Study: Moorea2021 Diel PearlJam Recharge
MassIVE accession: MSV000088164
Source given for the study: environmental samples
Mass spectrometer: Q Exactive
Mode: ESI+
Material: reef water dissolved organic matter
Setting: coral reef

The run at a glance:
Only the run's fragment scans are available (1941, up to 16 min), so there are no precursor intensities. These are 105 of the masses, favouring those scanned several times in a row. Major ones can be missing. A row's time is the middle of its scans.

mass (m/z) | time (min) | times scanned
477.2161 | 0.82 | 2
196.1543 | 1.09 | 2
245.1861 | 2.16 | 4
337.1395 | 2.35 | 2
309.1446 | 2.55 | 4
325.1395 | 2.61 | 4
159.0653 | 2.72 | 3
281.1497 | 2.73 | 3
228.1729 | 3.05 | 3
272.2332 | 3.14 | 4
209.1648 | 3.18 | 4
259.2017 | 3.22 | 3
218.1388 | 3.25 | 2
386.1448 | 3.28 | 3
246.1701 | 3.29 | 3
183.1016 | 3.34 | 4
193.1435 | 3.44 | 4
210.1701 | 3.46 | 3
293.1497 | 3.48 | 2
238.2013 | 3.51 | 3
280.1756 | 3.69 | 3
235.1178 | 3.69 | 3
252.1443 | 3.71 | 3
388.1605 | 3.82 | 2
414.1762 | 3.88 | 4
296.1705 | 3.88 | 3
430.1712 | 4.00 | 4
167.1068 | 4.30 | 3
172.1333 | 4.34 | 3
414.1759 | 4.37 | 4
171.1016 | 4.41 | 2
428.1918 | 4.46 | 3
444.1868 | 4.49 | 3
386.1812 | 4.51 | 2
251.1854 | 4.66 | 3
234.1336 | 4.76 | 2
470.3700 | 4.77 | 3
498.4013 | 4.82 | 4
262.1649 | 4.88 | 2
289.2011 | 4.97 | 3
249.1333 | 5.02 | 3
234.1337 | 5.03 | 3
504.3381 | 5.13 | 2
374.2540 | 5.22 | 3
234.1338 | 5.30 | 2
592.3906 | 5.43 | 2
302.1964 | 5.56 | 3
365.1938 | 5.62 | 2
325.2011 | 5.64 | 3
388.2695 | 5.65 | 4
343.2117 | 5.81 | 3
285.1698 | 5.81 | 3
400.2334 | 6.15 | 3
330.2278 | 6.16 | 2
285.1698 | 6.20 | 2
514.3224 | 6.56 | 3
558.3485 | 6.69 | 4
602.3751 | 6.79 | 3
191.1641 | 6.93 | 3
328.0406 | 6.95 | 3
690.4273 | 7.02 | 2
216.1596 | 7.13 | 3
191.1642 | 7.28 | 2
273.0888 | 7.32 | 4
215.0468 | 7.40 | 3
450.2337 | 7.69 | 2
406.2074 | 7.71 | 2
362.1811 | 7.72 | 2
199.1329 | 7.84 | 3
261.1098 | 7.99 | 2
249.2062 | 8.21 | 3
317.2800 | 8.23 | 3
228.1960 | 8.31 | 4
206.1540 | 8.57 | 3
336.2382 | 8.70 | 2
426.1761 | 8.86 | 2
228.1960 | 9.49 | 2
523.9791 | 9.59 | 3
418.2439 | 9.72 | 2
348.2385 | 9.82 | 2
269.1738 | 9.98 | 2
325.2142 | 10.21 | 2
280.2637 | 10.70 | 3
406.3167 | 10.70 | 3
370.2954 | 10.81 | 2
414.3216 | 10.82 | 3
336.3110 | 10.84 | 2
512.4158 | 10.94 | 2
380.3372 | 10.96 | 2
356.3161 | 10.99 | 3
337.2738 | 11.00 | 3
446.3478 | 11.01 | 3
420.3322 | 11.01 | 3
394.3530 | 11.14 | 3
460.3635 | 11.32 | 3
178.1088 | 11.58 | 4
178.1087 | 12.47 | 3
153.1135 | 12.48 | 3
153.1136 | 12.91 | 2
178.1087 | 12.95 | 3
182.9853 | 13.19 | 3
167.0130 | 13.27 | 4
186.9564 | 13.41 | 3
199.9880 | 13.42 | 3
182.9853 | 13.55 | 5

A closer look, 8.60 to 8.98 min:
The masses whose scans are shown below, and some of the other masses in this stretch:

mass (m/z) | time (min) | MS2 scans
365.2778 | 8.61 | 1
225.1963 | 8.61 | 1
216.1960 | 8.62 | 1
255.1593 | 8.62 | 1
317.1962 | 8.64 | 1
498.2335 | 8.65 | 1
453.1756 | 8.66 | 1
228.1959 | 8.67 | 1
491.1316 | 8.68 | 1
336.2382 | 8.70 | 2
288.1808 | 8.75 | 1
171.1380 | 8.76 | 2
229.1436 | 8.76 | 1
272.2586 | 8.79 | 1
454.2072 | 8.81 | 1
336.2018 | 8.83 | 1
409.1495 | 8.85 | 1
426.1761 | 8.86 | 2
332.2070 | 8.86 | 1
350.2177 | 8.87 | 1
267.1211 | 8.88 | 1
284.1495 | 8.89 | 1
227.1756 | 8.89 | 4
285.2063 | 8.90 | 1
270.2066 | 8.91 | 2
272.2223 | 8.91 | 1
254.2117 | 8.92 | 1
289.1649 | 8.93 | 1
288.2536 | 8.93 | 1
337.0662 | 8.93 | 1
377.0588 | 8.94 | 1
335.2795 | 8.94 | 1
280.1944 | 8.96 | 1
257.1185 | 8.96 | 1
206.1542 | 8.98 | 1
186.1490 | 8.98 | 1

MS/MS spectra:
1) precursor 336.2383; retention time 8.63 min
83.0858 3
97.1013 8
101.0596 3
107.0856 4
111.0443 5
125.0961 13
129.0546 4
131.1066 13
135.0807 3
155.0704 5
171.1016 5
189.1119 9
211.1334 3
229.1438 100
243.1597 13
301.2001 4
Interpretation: Peaks explained: 243.1597 C13H23O4+, 189.1119 C9H17O4+, 131.1066 C7H15O2+, 125.0961 C8H13O+, 111.0443 C6H7O2+, 97.1013 C7H13+. Likely formula C16H30O6 ([M+NH4]+, ion C16H34NO6+). Much of the strong signal is not assigned to this ion.

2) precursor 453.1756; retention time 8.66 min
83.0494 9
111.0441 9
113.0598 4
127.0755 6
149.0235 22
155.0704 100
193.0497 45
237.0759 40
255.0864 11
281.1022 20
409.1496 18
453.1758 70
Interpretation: Tentative composition C22H29O10+. (p = 0.81) Class: Carboxylic acids and derivatives.

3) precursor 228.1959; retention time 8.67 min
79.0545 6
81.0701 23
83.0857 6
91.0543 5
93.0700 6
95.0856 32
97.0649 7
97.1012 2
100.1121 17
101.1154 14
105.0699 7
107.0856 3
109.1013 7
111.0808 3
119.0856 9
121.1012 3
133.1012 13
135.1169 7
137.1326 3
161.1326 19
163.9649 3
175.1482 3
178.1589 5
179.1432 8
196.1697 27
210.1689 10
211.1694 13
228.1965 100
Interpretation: Likely formula C13H25NO2 ([M+H]+, ion C13H26NO2+). (p = 0.89)

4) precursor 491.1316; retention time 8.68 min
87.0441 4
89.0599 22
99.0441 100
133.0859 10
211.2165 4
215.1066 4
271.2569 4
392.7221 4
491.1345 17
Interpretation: Likely formula C22H28O10 ([M+K]+, ion C22H28KO10+). (p = 0.71) Class: Carboxylic acids and derivatives. This ion alone may not settle the call.

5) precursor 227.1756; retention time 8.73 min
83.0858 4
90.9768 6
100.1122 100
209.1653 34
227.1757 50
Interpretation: The ion is C12H23N2O2+. (p = 1.00)

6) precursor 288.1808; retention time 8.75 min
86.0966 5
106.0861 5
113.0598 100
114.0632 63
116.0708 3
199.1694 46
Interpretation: Fragments: 199.1694 C12H23O2+, 113.0598 C6H9O2+, 106.0861 C4H12NO2+, 86.0966 C5H12N+. Tentative composition C14H26NO5+. (p = 0.77)

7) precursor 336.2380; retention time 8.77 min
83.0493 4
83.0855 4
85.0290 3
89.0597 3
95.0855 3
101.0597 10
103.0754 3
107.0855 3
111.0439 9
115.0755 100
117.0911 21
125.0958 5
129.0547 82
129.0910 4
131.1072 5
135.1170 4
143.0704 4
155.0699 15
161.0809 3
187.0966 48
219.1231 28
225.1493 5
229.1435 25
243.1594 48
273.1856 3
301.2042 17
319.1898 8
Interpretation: Likely formula C16H30O6 ([M+NH4]+, ion C16H34NO6+). (p = 0.91)

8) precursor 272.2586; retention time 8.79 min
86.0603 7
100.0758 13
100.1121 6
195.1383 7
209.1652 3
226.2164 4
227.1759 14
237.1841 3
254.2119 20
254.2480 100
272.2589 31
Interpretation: Likely formula C16H33NO2 ([M+H]+, ion C16H34NO2+). (p = 0.88)

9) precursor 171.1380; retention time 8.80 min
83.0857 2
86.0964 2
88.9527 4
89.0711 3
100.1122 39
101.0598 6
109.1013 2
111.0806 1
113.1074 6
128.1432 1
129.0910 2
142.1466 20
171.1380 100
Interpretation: Likely formula C10H18O2 ([M+H]+, ion C10H19O2+).

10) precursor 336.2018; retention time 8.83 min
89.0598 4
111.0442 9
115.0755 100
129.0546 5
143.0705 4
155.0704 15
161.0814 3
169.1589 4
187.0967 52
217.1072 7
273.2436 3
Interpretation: Likely formula C15H26O7 ([M+NH4]+, ion C15H30NO7+). (p = 0.98).
Possible structures for C15H26O7 [M+NH4]+ (probability): 6-O-[2-(2-butanoyloxyethoxy)ethyl] 1-O-methyl hexanedioate, CCCC(=O)OCCOCCOC(=O)CCCCC(=O)OC: 36%; other: 64%

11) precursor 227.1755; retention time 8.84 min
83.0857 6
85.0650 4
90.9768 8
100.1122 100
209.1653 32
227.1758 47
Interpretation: The ion is C12H23N2O2+. (p = 1.00)

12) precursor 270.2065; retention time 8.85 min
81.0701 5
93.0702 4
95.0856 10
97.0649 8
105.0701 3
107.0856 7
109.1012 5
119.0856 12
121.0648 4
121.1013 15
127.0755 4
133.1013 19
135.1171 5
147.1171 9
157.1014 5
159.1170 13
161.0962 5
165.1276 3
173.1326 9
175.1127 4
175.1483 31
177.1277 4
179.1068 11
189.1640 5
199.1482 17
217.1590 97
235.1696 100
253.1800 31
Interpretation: Assigned ions: 253.1800 C15H25O3+, 235.1696 C15H23O2+, 217.1590 C15H21O+, 175.1483 C13H19+. Likely formula C15H24O3 ([M+NH4]+, ion C15H28NO3+). (p = 1.00)

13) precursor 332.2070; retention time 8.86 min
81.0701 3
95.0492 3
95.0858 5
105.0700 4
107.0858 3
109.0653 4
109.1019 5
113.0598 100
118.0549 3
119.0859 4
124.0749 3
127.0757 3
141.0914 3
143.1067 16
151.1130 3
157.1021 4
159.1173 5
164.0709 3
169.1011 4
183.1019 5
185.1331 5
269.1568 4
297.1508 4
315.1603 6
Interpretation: Likely formula C16H26O6 ([M+NH4]+, ion C16H30NO6+). (p = 0.83)

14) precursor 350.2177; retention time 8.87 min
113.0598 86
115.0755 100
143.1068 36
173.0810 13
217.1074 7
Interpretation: Likely formula C16H28O7 ([M+NH4]+, ion C16H32NO7+). (p = 0.86).
Possible structures for C16H28O7 [M+NH4]+ (probability): 6-[2-(2-hexanoyloxyethoxy)ethoxy]-6-oxohexanoic acid, CCCCCC(=O)OCCOCCOC(=O)CCCCC(=O)O: 10%; other: 90%

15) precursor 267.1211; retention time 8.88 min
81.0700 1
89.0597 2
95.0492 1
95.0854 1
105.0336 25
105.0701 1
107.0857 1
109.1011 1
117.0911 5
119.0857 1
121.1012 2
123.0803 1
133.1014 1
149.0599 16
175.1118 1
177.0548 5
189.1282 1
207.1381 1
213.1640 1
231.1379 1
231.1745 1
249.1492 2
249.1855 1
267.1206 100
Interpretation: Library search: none. Formula: undetermined. Fragments with one fitting formula: 121.1012 C9H13+, 117.0911 C6H13O2+, 107.0857 C8H11+, 89.0597 C4H9O2+.

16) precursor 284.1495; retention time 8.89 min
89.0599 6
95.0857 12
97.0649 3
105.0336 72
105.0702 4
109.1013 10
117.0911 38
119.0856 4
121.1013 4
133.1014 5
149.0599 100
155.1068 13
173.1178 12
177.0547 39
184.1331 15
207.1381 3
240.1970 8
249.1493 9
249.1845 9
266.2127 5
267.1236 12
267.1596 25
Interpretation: Tentatively 2-(2-ethoxyethoxy)ethyl 2-oxo-2-phenylacetate, CCOCCOCCOC(=O)C(=O)c1ccccc1 (C14H18O5, [M+NH4]+). (p = 0.55).
Possible structures for C14H18O5 [M+NH4]+ (probability): 2-(2-ethoxyethoxy)ethyl 2-oxo-2-phenylacetate, CCOCCOCCOC(=O)C(=O)c1ccccc1: 55%; other: 45%

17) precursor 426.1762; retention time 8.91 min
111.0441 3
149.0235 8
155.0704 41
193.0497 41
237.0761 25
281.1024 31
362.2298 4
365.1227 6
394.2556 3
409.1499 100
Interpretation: Likely formula C20H24O9 ([M+NH4]+, ion C20H28NO9+). (p = 0.94). Class: Carboxylic acids and derivatives.
Possible structures for C20H24O9 [M+NH4]+ (probability): O=C1CCCCC(=O)OCCOC(=O)c2cccc(c2)C(=O)OCCOCCO1: 10%; O=C1CCCCC(=O)OCCOC(=O)c2ccccc2C(=O)OCCOCCO1: 5%; other: 85%

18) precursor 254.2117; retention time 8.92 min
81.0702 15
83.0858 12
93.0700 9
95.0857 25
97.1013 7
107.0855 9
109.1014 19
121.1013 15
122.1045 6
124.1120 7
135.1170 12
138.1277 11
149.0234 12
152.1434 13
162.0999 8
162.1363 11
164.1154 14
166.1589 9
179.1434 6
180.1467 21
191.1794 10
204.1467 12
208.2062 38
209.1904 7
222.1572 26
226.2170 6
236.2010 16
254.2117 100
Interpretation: Tentative composition C15H28NO2+. (p = 0.67)

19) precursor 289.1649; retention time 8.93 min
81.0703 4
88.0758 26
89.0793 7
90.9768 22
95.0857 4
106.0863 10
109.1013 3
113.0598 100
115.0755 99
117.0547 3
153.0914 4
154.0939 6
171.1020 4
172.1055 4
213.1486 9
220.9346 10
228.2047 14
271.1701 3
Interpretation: Tentative composition C14H25O6+. (p = 0.66)

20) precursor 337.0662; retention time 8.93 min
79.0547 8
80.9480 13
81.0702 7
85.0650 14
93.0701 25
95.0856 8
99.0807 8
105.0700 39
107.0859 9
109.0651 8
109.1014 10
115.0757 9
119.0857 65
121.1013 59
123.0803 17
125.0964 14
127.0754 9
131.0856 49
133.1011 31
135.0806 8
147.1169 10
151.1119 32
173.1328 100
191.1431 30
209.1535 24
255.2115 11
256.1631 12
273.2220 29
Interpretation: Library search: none. Formula: undetermined. Fragments with one fitting formula: 133.1011 C10H13+, 131.0856 C10H11+, 121.1013 C9H13+, 119.0857 C9H11+, 105.0700 C8H9+.

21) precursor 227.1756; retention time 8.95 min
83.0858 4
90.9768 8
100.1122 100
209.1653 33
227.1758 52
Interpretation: The ion is C12H23N2O2+. (p = 1.00)

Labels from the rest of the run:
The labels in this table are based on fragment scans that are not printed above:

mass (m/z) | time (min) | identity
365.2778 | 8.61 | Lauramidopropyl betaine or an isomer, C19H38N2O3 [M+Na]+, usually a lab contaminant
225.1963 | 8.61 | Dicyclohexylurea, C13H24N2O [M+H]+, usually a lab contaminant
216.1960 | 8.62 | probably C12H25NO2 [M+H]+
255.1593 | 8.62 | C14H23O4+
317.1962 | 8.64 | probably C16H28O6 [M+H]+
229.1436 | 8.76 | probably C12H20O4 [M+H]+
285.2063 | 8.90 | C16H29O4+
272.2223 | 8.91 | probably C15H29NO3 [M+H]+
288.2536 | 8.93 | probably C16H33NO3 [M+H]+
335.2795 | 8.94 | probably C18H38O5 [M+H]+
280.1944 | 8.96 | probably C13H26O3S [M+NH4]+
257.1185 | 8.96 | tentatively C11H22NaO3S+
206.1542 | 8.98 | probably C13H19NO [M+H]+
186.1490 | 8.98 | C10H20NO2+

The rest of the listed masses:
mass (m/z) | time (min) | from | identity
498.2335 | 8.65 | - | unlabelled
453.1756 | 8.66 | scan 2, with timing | probably [M+H]+ of the molecule that gives 491.1316 (C22H28O10)
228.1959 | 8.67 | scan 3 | probably C13H25NO2 [M+H]+
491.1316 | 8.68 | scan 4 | probably C22H28O10 [M+K]+
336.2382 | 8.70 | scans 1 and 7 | probably C16H30O6 [M+NH4]+ (the spectrum may be mixed)
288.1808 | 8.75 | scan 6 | tentatively C14H26NO5+
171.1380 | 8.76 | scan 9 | probably C10H18O2 [M+H]+
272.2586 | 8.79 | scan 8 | probably C16H33NO2 [M+H]+
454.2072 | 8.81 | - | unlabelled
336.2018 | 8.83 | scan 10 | probably C15H26O7 [M+NH4]+
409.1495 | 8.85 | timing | probably [M+H]+ of the molecule that gives 426.1761 (C20H24O9)
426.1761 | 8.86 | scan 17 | probably C20H24O9 [M+NH4]+
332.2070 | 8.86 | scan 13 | probably C16H26O6 [M+NH4]+
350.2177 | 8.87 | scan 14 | probably C16H28O7 [M+NH4]+
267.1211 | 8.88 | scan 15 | unlabelled
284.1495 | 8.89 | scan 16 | tentatively 2-(2-ethoxyethoxy)ethyl 2-oxo-2-phenylacetate, C14H18O5 [M+NH4]+
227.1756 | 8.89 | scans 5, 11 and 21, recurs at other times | C12H23N2O2+ (perhaps background, or a peak's tail)
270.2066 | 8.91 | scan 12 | probably C15H24O3 [M+NH4]+
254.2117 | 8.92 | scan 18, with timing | probably [M+H-H2O]+ of the molecule that gives 272.2223 (C15H29NO3)
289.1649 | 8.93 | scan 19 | tentatively C14H25O6+
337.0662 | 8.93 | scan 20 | unlabelled
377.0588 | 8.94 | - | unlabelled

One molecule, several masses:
- At 8.68 min, 2 masses probably come from one molecule, C22H28O10: 491.1316 [M+K]+ and 453.1756 [M+H]+.
- At 8.86 min, 2 masses probably come from one molecule, C20H24O9: 426.1761 [M+NH4]+ and 409.1495 [M+H]+.
- At 8.91 min, 2 masses probably come from one molecule, C15H29NO3: 272.2223 [M+H]+ and 254.2117 [M+H-H2O]+.